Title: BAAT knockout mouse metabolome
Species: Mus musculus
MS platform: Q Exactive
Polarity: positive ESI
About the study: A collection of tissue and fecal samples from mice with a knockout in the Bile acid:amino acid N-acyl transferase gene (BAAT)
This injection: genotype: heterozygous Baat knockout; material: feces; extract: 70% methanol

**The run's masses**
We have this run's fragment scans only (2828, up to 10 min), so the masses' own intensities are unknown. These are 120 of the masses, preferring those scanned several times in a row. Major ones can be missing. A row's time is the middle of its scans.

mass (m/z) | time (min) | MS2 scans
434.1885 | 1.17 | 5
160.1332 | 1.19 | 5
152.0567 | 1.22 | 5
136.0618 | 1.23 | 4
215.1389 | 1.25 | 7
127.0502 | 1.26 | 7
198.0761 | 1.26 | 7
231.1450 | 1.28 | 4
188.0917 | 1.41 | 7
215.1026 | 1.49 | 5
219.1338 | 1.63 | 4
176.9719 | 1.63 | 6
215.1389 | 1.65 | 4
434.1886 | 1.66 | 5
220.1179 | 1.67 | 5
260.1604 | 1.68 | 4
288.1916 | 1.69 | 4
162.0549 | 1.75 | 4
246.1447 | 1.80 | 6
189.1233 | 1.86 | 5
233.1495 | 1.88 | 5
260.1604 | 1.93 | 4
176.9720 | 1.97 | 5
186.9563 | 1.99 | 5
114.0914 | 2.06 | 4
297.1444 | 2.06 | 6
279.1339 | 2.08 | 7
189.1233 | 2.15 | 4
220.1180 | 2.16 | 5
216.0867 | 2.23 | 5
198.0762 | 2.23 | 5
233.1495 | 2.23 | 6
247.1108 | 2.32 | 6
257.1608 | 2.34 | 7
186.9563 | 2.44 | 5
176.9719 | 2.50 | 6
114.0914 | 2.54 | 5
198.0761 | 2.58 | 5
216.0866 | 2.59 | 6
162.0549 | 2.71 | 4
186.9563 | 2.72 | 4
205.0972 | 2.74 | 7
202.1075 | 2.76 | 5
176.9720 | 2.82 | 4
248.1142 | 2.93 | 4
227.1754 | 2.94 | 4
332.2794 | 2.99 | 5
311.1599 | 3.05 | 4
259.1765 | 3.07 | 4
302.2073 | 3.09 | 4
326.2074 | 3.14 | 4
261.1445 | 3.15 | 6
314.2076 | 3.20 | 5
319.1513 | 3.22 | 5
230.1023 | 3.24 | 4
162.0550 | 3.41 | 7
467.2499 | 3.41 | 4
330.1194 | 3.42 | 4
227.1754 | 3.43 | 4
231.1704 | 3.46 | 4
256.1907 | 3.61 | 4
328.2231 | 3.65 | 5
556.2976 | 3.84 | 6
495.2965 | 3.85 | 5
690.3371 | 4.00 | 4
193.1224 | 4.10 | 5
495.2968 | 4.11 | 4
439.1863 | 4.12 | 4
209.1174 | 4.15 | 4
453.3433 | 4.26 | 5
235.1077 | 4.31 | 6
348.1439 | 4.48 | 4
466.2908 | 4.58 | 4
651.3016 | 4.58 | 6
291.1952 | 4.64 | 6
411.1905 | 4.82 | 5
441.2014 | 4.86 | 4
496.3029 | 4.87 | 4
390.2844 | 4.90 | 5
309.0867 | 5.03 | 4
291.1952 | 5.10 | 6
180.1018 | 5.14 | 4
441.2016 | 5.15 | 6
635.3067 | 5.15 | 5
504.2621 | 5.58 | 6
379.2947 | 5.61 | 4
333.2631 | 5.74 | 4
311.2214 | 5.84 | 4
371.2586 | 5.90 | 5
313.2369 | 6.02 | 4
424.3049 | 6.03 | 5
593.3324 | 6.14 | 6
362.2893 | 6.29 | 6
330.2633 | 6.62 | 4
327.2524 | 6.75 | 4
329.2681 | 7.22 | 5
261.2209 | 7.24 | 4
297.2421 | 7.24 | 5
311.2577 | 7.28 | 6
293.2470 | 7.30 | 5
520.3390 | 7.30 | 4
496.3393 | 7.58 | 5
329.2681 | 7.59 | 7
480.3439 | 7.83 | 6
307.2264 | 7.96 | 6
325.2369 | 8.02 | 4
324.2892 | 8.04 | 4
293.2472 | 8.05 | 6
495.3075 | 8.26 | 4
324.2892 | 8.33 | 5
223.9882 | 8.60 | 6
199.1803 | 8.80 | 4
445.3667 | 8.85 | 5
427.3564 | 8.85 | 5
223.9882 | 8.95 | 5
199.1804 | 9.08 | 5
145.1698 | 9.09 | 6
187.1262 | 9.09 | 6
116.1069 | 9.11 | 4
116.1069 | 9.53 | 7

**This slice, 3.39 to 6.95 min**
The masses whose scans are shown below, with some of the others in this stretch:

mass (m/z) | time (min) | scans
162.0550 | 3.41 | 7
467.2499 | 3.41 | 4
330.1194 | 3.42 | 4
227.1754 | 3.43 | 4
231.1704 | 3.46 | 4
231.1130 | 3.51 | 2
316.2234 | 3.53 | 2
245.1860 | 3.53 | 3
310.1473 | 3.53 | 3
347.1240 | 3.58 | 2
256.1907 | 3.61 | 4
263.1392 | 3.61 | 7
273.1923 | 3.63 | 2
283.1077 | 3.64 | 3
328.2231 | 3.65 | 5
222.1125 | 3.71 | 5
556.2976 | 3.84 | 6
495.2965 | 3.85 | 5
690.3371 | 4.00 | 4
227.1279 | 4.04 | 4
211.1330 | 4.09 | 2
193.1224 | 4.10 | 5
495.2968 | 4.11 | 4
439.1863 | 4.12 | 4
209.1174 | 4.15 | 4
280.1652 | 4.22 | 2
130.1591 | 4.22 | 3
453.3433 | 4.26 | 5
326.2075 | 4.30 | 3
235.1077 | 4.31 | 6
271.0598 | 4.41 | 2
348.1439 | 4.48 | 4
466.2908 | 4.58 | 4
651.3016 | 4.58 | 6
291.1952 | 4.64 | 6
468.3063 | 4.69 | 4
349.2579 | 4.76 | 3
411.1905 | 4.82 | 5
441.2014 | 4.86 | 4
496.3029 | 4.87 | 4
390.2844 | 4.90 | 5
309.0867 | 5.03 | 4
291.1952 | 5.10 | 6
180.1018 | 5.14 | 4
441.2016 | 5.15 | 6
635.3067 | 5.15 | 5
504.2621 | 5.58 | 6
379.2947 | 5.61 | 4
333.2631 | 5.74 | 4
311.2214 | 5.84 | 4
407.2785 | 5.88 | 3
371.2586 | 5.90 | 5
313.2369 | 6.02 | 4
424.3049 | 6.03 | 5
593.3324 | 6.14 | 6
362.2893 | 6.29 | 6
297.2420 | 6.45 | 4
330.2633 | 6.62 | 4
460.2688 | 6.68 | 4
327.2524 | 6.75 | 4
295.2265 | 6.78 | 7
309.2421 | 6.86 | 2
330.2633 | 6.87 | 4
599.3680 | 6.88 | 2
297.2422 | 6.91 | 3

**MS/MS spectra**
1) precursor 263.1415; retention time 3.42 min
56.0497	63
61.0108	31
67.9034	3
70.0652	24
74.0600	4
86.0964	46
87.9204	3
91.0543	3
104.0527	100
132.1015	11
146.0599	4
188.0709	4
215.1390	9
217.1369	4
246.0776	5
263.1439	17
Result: Likely formula C11H22N2O3S ([M+H]+, ion C11H23N2O3S+).
Fragment ions: 263.1439 = precursor; 217.1369 = C10H21N2OS+; 215.1390 = C10H19N2O3+; 132.1015 = C6H14NO2+; 104.0527 = C4H10NS+; 86.0964 = C5H12N+; 70.0652 = C4H8N+; 61.0108 = C2H5S+; 56.0497 = C3H6N+

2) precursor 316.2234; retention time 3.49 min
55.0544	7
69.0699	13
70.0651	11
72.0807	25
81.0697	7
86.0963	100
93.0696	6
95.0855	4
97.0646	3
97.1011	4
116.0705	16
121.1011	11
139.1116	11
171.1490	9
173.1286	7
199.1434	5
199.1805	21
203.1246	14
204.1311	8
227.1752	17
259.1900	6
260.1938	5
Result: Likely formula C15H29N3O4 ([M+H]+, ion C15H30N3O4+).
Fragment ions: 259.1900 = C14H27O4+; 227.1752 = C12H23N2O2+; 199.1805 = C11H23N2O+; 199.1434 = C10H19N2O2+; 173.1286 = C8H17N2O2+; 171.1490 = C9H19N2O+; 139.1116 = C9H15O+; 121.1011 = C9H13+; 116.0705 = C5H10NO2+; 97.1011 = C7H13+; 95.0855 = C7H11+; 93.0696 = C7H9+; 86.0963 = C5H12N+; 81.0697 = C6H9+; 72.0807 = C4H10N+; 70.0651 = C4H8N+; 69.0699 = C5H9+; 55.0544 = C4H7+

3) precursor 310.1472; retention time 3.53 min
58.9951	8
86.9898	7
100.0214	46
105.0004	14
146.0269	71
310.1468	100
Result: C16H24NO3S+ fits the precursor's mass; [M+H]+ of C16H23NO3S. Structure not assigned.
Fragment ions: 310.1468 = precursor; 146.0269 = C5H8NO2S+; 105.0004 = C3H5O2S+; 100.0214 = C4H6NS+; 86.9898 = C3H3OS+; 58.9951 = C2H3S+

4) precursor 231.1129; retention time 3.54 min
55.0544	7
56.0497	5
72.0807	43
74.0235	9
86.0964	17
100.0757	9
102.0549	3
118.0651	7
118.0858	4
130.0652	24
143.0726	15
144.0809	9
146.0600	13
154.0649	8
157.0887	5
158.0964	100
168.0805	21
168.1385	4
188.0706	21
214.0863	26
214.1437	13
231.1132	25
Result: C13H14N2O2, [M+H]+: Tetrahydroharman-3-carboxylic acid or an isomer (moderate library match). CC1NC(C(=O)O)Cc2c1[nH]c1ccccc21.
Fragment ions: 231.1132 = precursor; 214.0863 = C13H12NO2+; 188.0706 = C11H10NO2+; 168.0805 = C12H10N+; 158.0964 = C11H12N+; 154.0649 = C11H8N+; 146.0600 = C9H8NO+; 144.0809 = C10H10N+; 143.0726 = C10H9N+•; 130.0652 = C9H8N+; 118.0651 = C8H8N+; 102.0549 = C4H8NO2+; 74.0235 = C2H4NO2+; 56.0497 = C3H6N+

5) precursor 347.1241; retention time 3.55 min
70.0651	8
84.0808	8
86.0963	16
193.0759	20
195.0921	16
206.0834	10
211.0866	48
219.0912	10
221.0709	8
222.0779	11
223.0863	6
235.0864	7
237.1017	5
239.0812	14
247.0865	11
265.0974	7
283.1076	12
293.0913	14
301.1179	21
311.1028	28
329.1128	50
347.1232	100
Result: Likely formula C17H18N2O6 ([M+H]+, ion C17H19N2O6+).
Fragment ions: 347.1232 = precursor; 329.1128 = C17H17N2O5+; 311.1028 = C17H15N2O4+; 301.1179 = C16H17N2O4+; 293.0913 = C17H13N2O3+; 283.1076 = C16H15N2O3+; 265.0974 = C16H13N2O2+; 247.0865 = C16H11N2O+; 239.0812 = C14H11N2O2+; 237.1017 = C15H13N2O+; 235.0864 = C15H11N2O+; 223.0863 = C14H11N2O+; 222.0779 = C14H10N2O+•; 221.0709 = C14H9N2O+; 219.0912 = C15H11N2+; 211.0866 = C13H11N2O+; 206.0834 = C14H10N2+•; 195.0921 = C13H11N2+; 193.0759 = C13H9N2+; 86.0963 = C5H12N+; 84.0808 = C5H10N+; 70.0651 = C4H8N+
Chance of each structure for C17H18N2O6 [M+H]+: O=C(O)c1cc2c([nH]c3ccccc32)c(C(O)CC(O)C(O)CO)n1 (in silico) (0.18); something else (0.82)

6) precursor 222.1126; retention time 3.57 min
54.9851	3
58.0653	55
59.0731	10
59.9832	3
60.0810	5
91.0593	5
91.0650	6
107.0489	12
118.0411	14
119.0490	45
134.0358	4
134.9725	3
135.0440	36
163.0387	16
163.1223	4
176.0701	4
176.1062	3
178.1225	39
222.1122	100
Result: Composition C12H16NO3+; not identified further.
Fragment ions: 222.1122 = precursor; 178.1225 = C11H16NO+; 176.1062 = C11H14NO+; 176.0701 = C10H10NO2+; 163.0387 = C9H7O3+; 135.0440 = C8H7O2+; 119.0490 = C8H7O+; 118.0411 = C8H6O+•; 107.0489 = C7H7O+; 60.0810 = C3H10N+; 58.0653 = C3H8N+

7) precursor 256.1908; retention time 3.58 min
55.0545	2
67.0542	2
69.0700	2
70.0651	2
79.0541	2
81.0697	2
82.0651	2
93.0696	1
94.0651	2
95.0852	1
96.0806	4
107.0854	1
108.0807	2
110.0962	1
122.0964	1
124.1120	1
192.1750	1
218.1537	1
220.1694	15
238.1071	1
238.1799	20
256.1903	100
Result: Composition C14H26NO3+; not identified further.
Fragment ions: 256.1903 = precursor; 238.1799 = C14H24NO2+; 220.1694 = C14H22NO+; 192.1750 = C13H22N+; 124.1120 = C8H14N+; 122.0964 = C8H12N+; 110.0962 = C7H12N+; 108.0807 = C7H10N+; 96.0806 = C6H10N+; 95.0852 = C7H11+; 94.0651 = C6H8N+; 93.0696 = C7H9+; 82.0651 = C5H8N+; 81.0697 = C6H9+; 79.0541 = C6H7+; 70.0651 = C4H8N+; 69.0700 = C5H9+; 67.0542 = C5H7+; 55.0545 = C4H7+

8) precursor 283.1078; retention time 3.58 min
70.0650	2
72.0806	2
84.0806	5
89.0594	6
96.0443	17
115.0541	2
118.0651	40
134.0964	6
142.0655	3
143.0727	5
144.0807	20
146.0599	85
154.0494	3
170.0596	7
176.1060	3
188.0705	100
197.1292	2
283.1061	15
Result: Composition C16H15N2O3+; not identified further.
Fragment ions: 283.1061 = precursor; 188.0705 = C11H10NO2+; 170.0596 = C11H8NO+; 146.0599 = C9H8NO+; 144.0807 = C10H10N+; 118.0651 = C8H8N+; 96.0443 = C5H6NO+
Chance of each structure for C16H15N2O3 [M]+: O=C(O)C(Cc1c[nH]c2ccccc12)[n+]1cccc(O)c1 (in silico) (0.23); something else (0.77)

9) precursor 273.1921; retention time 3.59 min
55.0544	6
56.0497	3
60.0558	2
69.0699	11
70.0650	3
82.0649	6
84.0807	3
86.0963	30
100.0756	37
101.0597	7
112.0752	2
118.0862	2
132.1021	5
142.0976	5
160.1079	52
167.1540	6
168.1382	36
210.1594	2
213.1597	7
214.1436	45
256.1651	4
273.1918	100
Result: Likely formula C12H24N4O3 ([M+H]+, ion C12H25N4O3+).
Fragment ions: 273.1918 = precursor; 256.1651 = C12H22N3O3+; 214.1436 = C11H20NO3+; 213.1597 = C11H21N2O2+; 210.1594 = C11H20N3O+; 168.1382 = C10H18NO+; 167.1540 = C10H19N2+; 160.1079 = C6H14N3O2+; 142.0976 = C6H12N3O+; 132.1021 = C6H14NO2+; 118.0862 = C5H12NO2+; 101.0597 = C5H9O2+; 100.0756 = C5H10NO+; 86.0963 = C5H12N+; 84.0807 = C5H10N+; 82.0649 = C5H8N+; 70.0650 = C4H8N+; 69.0699 = C5H9+; 56.0497 = C3H6N+; 55.0544 = C4H7+
Chance of each structure for C12H24N4O3 [M+H]+: CCC(C)C(NC(=O)CCCCNC(=N)N)C(=O)O (in silico) (0.18); CC(C)CC(NC(=O)CCCCNC(=N)N)C(=O)O (in silico) (0.04); something else (0.78)

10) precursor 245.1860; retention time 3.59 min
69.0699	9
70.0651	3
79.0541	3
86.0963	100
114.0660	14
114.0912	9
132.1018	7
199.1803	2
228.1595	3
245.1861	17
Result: Likely formula C12H24N2O3 ([M+H]+, ion C12H25N2O3+). Class: Carboxylic acids and derivatives.
Fragment ions: 245.1861 = precursor; 132.1018 = C6H14NO2+; 114.0912 = C6H12NO+; 86.0963 = C5H12N+; 69.0699 = C5H9+
Chance of each structure for C12H24N2O3 [M+H]+: 2-(6-aminohexanoylamino)-3-methylpentanoic acid, CCC(C)C(NC(=O)CCCCCN)C(=O)O (0.15); 2-(6-aminohexanoylamino)-4-methylpentanoic acid, CC(C)CC(NC(=O)CCCCCN)C(=O)O (0.11); Leucylleucine, CC(C)CC(N)C(=O)NC(CC(C)C)C(=O)O (0.03); something else (0.71)

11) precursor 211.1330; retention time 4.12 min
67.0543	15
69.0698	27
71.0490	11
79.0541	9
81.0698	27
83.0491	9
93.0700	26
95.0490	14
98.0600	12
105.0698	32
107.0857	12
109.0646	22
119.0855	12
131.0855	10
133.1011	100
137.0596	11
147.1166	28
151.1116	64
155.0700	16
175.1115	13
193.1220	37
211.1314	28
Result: Putatively Jasmonic acid (C12H18O3, [M+H]+): CCC=CCC1C(=O)CCC1CC(=O)O.
Fragment ions: 211.1314 = precursor; 193.1220 = C12H17O2+; 175.1115 = C12H15O+; 155.0700 = C8H11O3+ (*CC1C(=O)CCC1CC(=O)O); 151.1116 = C10H15O+ (*C1CCC(=O)C1CC=CCC); 147.1166 = C11H15+; 137.0596 = C8H9O2+; 133.1011 = C10H13+; 131.0855 = C10H11+; 119.0855 = C9H11+; 109.0646 = C7H9O+; 107.0857 = C8H11+; 105.0698 = C8H9+; 95.0490 = C6H7O+; 93.0700 = C7H9+; 83.0491 = C5H7O+; 81.0698 = C6H9+; 79.0541 = C6H7+; 71.0490 = C4H7O+; 69.0698 = C5H9+ (*CC=CCC); 67.0543 = C5H7+

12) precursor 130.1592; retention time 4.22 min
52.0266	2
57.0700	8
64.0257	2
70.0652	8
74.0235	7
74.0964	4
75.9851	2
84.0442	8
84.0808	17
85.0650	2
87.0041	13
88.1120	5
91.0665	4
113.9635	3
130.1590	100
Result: Composition C8H20N+; not identified further.

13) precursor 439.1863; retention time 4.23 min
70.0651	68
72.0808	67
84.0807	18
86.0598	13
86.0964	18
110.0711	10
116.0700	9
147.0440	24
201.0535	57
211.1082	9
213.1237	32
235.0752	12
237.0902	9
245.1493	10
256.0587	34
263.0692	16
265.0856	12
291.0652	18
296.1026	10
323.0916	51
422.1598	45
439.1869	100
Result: Likely formula C24H26N2O6 ([M+H]+, ion C24H27N2O6+). This scan alone may not settle the call.
Fragment ions: 439.1869 = precursor; 422.1598 = C24H24NO6+; 323.0916 = C19H15O5+; 291.0652 = C18H11O4+; 265.0856 = C17H13O3+; 263.0692 = C17H11O3+; 237.0902 = C16H13O2+; 235.0752 = C16H11O2+; 213.1237 = C10H17N2O3+; 211.1082 = C10H15N2O3+; 201.0535 = C12H9O3+; 147.0440 = C9H7O2+; 116.0700 = C5H10NO2+; 86.0964 = C5H12N+; 86.0598 = C4H8NO+; 84.0807 = C5H10N+; 72.0808 = C4H10N+; 70.0651 = C4H8N+

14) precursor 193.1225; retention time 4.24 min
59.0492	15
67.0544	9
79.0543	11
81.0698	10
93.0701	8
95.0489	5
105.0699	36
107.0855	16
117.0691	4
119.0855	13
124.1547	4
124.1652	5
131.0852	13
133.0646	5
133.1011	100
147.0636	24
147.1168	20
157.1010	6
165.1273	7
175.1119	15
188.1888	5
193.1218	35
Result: Elutes with scan 11, and the two masses fit one molecule, C12H18O3, as [M+H]+ there and [M+H-H2O]+ here. [M+H-H2O]+ of C12H18O3, probably Jasmonic acid, CCC=CCC1C(=O)CCC1CC(=O)O.
Fragment ions: 193.1218 = precursor; 175.1119 = C12H15O+; 165.1273 = C11H17O+; 157.1010 = C12H13+; 147.1168 = C11H15+; 133.1011 = C10H13+; 133.0646 = C9H9O+; 131.0852 = C10H11+; 119.0855 = C9H11+; 117.0691 = C9H9+; 107.0855 = C8H11+; 105.0699 = C8H9+; 95.0489 = C6H7O+; 93.0701 = C7H9+; 81.0698 = C6H9+; 79.0543 = C6H7+; 67.0544 = C5H7+; 59.0492 = C3H7O+
Chance of each structure for C12H18O3 [M+H-H2O]+: Jasmonic acid, CCC=CCC1C(=O)CCC1CC(=O)O (0.76); something else (0.24)

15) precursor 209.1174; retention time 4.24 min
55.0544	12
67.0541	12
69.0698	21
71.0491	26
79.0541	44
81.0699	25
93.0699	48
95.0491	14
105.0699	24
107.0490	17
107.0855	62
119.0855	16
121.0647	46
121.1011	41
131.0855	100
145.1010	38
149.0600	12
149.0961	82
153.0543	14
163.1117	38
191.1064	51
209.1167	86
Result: [M+H-H2O]+ of C12H18O4; a weak lead is 12-hydroxyjasmonic acid, O=C(O)CC1CCC(=O)C1CC=CCCO or something close to it.
Fragment ions: 209.1167 = precursor; 191.1064 = C12H15O2+; 163.1117 = C11H15O+; 153.0543 = C8H9O3+; 149.0961 = C10H13O+; 149.0600 = C9H9O2+; 145.1010 = C11H13+; 131.0855 = C10H11+; 121.1011 = C9H13+; 121.0647 = C8H9O+; 119.0855 = C9H11+; 107.0855 = C8H11+; 107.0490 = C7H7O+; 105.0699 = C8H9+; 95.0491 = C6H7O+; 93.0699 = C7H9+; 81.0699 = C6H9+; 79.0541 = C6H7+; 71.0491 = C4H7O+; 69.0698 = C5H9+; 67.0541 = C5H7+; 55.0544 = C4H7+
Chance of each structure for C12H18O4 [M+H-H2O]+: 12-hydroxyjasmonic acid, O=C(O)CC1CCC(=O)C1CC=CCCO (0.23); 4'-hydroxyjasmonic acid, CC(O)C=CCC1C(=O)CCC1CC(=O)O (0.06); something else (0.71)

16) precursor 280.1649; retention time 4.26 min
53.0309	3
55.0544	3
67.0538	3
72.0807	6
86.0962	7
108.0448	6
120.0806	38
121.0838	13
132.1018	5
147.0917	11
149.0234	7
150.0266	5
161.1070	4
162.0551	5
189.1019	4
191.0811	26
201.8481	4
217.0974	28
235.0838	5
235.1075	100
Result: Best ion formula, uncertain: C14H22N3O3+.
Fragment ions: 235.1075 = C12H15N2O3+; 217.0974 = C12H13N2O2+; 191.0811 = C10H11N2O2+; 189.1019 = C11H13N2O+; 162.0551 = C9H8NO2+; 161.1070 = C10H13N2+; 149.0234 = C8H5O3+; 147.0917 = C9H11N2+; 132.1018 = C6H14NO2+; 120.0806 = C8H10N+; 108.0448 = C6H6NO+; 86.0962 = C5H12N+; 72.0807 = C4H10N+

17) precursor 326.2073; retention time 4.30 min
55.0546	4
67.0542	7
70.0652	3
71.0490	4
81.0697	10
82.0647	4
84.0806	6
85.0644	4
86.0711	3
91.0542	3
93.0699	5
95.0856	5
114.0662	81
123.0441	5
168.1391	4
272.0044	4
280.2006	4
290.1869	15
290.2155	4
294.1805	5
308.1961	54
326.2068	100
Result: Best ion formula, uncertain: C16H28N3O4+. This scan alone may not settle the call.
Fragment ions: 326.2068 = precursor; 308.1961 = C16H26N3O3+; 294.1805 = C15H24N3O3+; 290.1869 = C16H24N3O2+; 168.1391 = C10H18NO+; 123.0441 = C7H7O2+; 114.0662 = C4H8N3O+; 95.0856 = C7H11+; 93.0699 = C7H9+; 91.0542 = C7H7+; 86.0711 = C3H8N3+; 85.0644 = C5H9O+; 84.0806 = C5H10N+; 82.0647 = C5H8N+; 81.0697 = C6H9+; 71.0490 = C4H7O+; 70.0652 = C4H8N+; 67.0542 = C5H7+; 55.0546 = C4H7+

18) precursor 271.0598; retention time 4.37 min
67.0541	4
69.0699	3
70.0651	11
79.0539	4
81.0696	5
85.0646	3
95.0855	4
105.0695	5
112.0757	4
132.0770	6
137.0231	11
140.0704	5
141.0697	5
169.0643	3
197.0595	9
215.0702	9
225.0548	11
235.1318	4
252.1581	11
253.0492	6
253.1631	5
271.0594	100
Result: Precursor loses H2O to 253.0492, CH2O2 to 225.0548, C2H2O3 to 197.0595. Low-mass fragments fit 141.0697 C11H9+, 140.0704 C7H10NO2+, 112.0757 C6H10NO+, 85.0646 C5H9O+, 70.0651 C4H8N+, 69.0699 C5H9+, 67.0541 C5H7+. Possible markers: 70.0651 (proline immonium).

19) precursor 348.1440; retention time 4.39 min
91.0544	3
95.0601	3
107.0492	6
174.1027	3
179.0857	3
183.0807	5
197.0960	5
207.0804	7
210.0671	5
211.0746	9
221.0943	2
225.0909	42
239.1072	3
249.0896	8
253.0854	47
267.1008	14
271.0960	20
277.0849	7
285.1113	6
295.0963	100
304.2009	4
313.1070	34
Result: [M+NH4]+ of C18H18O6; best candidate, uncertain: O=C(O)CCc1ccc(O)c(-c2cc(CCC(=O)O)ccc2O)c1.
Fragment ions: 313.1070 = C18H17O5+; 295.0963 = C18H15O4+; 285.1113 = C17H17O4+; 277.0849 = C18H13O3+; 271.0960 = C16H15O4+; 267.1008 = C17H15O3+; 253.0854 = C16H13O3+; 225.0909 = C15H13O2+; 211.0746 = C14H11O2+; 207.0804 = C15H11O+; 197.0960 = C14H13O+; 183.0807 = C13H11O+; 107.0492 = C7H7O+
Chance of each structure for C18H18O6 [M+NH4]+: O=C(O)CCc1ccc(O)c(-c2cc(CCC(=O)O)ccc2O)c1 (0.67); O=C(O)CCc1ccc(Oc2cc(CCC(=O)O)ccc2O)cc1 (0.05); something else (0.28)

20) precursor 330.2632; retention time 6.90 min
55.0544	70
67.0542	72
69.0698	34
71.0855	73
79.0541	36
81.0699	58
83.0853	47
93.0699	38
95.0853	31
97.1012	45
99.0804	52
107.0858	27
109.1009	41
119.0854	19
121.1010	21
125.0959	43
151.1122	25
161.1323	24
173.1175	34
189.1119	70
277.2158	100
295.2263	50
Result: Likely formula C18H32O4 ([M+NH4]+, ion C18H36NO4+).
Fragment ions: 295.2263 = C18H31O3+; 277.2158 = C18H29O2+; 189.1119 = C9H17O4+; 173.1175 = C9H17O3+; 161.1323 = C12H17+; 151.1122 = C10H15O+; 125.0959 = C8H13O+; 121.1010 = C9H13+; 119.0854 = C9H11+; 109.1009 = C8H13+; 107.0858 = C8H11+; 99.0804 = C6H11O+; 97.1012 = C7H13+; 95.0853 = C7H11+; 93.0699 = C7H9+; 83.0853 = C6H11+; 81.0699 = C6H9+; 79.0541 = C6H7+; 71.0855 = C5H11+; 69.0698 = C5H9+; 67.0542 = C5H7+; 55.0544 = C4H7+

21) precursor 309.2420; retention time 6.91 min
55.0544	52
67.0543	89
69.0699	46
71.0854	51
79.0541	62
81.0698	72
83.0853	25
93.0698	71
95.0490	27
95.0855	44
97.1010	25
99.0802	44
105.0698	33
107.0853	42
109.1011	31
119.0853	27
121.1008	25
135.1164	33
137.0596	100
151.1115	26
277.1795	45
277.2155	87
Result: Composition C19H33O3+; not identified further. Class: Fatty Acyls.
Fragment ions: 277.2155 = C18H29O2+; 151.1115 = C10H15O+; 137.0596 = C8H9O2+; 135.1164 = C10H15+; 121.1008 = C9H13+; 119.0853 = C9H11+; 109.1011 = C8H13+; 107.0853 = C8H11+; 105.0698 = C8H9+; 99.0802 = C6H11O+; 97.1010 = C7H13+; 95.0855 = C7H11+; 95.0490 = C6H7O+; 93.0698 = C7H9+; 83.0853 = C6H11+; 81.0698 = C6H9+; 79.0541 = C6H7+; 71.0854 = C5H11+; 69.0699 = C5H9+; 67.0543 = C5H7+; 55.0544 = C4H7+

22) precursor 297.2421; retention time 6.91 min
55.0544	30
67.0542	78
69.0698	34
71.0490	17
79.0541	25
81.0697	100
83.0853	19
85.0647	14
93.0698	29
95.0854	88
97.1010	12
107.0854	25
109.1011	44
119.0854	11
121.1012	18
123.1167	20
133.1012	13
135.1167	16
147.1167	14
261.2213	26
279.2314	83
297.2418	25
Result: Composition C18H33O3+; not identified further.
Fragment ions: 297.2418 = precursor; 279.2314 = C18H31O2+; 261.2213 = C18H29O+; 147.1167 = C11H15+; 135.1167 = C10H15+; 133.1012 = C10H13+; 123.1167 = C9H15+; 121.1012 = C9H13+; 119.0854 = C9H11+; 109.1011 = C8H13+; 107.0854 = C8H11+; 97.1010 = C7H13+; 95.0854 = C7H11+; 93.0698 = C7H9+; 85.0647 = C5H9O+; 83.0853 = C6H11+; 81.0697 = C6H9+; 79.0541 = C6H7+; 71.0490 = C4H7O+; 69.0698 = C5H9+; 67.0542 = C5H7+; 55.0544 = C4H7+

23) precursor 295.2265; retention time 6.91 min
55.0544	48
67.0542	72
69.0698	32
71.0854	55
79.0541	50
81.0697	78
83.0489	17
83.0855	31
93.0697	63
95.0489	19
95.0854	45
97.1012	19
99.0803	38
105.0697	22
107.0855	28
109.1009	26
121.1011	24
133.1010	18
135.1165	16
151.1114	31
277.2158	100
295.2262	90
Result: Composition C18H31O3+; not identified further.
Fragment ions: 295.2262 = precursor; 277.2158 = C18H29O2+; 151.1114 = C10H15O+; 135.1165 = C10H15+; 133.1010 = C10H13+; 121.1011 = C9H13+; 109.1009 = C8H13+; 107.0855 = C8H11+; 105.0697 = C8H9+; 99.0803 = C6H11O+; 97.1012 = C7H13+; 95.0854 = C7H11+; 95.0489 = C6H7O+; 93.0697 = C7H9+; 83.0855 = C6H11+; 83.0489 = C5H7O+; 81.0697 = C6H9+; 79.0541 = C6H7+; 71.0854 = C5H11+; 69.0698 = C5H9+; 67.0542 = C5H7+; 55.0544 = C4H7+

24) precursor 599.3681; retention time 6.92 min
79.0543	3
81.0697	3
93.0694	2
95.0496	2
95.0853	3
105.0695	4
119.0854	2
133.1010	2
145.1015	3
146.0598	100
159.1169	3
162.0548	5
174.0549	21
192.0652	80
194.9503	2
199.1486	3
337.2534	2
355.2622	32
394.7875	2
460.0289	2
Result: Likely formula C34H47NO7 ([M+NH4]+, ion C34H51N2O7+).
Fragment ions: 355.2622 = C24H35O2+; 192.0652 = C10H10NO3+; 174.0549 = C10H8NO2+; 162.0548 = C9H8NO2+; 146.0598 = C9H8NO+
Chance of each structure for C34H47NO7 [M+NH4]+: CC(CCC(=O)O)C1CCC2C3C(O)CC4CC(OC(=O)CC5C(=O)Nc6ccccc65)CCC4(C)C3CC(O)C12C (in silico) (0.15); something else (0.85)

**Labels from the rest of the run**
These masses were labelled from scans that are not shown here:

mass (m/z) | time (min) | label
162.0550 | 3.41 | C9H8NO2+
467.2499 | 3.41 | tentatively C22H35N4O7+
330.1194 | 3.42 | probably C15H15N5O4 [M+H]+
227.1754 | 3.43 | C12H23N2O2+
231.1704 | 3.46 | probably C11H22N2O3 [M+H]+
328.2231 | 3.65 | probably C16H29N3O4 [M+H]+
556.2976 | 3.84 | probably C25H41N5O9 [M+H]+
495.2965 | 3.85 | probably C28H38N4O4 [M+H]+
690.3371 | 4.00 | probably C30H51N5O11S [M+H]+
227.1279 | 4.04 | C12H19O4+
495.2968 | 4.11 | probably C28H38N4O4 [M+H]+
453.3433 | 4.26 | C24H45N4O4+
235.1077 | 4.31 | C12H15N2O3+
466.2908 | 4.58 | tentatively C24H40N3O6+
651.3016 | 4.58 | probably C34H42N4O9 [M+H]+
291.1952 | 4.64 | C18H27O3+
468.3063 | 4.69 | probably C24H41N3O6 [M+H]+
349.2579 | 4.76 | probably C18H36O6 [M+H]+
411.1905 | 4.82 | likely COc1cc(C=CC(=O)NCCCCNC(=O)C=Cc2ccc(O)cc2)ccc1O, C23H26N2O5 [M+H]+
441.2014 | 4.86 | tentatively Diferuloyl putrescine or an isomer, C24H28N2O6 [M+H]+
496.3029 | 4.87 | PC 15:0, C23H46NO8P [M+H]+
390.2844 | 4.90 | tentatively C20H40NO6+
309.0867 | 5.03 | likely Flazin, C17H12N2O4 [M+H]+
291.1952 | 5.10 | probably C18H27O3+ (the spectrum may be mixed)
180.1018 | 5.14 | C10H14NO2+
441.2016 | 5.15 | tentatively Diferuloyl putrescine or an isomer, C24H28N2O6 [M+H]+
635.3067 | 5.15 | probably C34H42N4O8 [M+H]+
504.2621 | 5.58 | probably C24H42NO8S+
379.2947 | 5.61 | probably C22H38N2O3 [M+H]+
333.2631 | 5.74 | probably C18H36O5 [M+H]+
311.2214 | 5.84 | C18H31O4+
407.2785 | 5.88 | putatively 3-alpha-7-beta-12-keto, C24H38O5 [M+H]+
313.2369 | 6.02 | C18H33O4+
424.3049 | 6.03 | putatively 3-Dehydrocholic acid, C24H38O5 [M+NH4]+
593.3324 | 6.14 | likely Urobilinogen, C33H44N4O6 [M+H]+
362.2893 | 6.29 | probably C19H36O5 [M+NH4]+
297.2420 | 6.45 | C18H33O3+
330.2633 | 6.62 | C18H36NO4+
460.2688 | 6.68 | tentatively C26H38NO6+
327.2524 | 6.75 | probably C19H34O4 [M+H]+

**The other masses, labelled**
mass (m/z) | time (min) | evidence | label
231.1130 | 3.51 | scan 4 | tentatively Tetrahydroharman-3-carboxylic acid or an isomer, C13H14N2O2 [M+H]+
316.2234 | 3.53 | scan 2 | probably C15H29N3O4 [M+H]+
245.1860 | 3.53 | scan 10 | probably C12H24N2O3 [M+H]+
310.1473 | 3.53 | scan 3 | probably C16H23NO3S [M+H]+
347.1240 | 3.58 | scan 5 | probably C17H18N2O6 [M+H]+
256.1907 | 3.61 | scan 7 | C14H26NO3+
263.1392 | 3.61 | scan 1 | probably C11H22N2O3S [M+H]+
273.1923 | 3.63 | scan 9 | probably C12H24N4O3 [M+H]+
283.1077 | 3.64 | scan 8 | C16H15N2O3+
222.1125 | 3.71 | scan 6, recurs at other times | C12H16NO3+ (perhaps background, or a peak's tail)
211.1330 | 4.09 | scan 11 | putatively Jasmonic acid, C12H18O3 [M+H]+
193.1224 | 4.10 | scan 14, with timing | probably [M+H-H2O]+ of the molecule that gives 211.1330 (putatively Jasmonic acid)
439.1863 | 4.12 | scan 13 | probably C24H26N2O6 [M+H]+
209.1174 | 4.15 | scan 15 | tentatively 12-hydroxyjasmonic acid or an isomer, C12H18O4 [M+H-H2O]+
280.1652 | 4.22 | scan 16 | tentatively C14H22N3O3+
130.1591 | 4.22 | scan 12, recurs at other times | probably C8H20N+ (perhaps background, or a peak's tail)
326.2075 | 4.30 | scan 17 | tentatively C16H28N3O4+
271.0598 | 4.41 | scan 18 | unassigned
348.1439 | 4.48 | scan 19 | tentatively O=C(O)CCc1ccc(O)c(-c2cc(CCC(=O)O)ccc2O)c1, C18H18O6 [M+NH4]+
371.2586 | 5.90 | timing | probably [M+H-2H2O]+ of the molecule that gives 407.2785 (putatively 3-alpha-7-beta-12-keto)
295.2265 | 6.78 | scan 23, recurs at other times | C18H31O3+ (perhaps background, or a peak's tail)
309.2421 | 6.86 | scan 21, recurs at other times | C19H33O3+ (perhaps background, or a peak's tail)
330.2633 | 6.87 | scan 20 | probably C18H32O4 [M+NH4]+
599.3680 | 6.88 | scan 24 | probably C34H47NO7 [M+NH4]+
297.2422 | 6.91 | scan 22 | C18H33O3+

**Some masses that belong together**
- At 4.09 min, 2 masses probably come from one molecule, putatively Jasmonic acid (C12H18O3): 211.1330 [M+H]+ and 193.1224 [M+H-H2O]+.
- At 5.88 min, 2 masses probably come from one molecule, putatively 3-alpha-7-beta-12-keto (C24H38O5): 407.2785 [M+H]+ and 371.2586 [M+H-2H2O]+.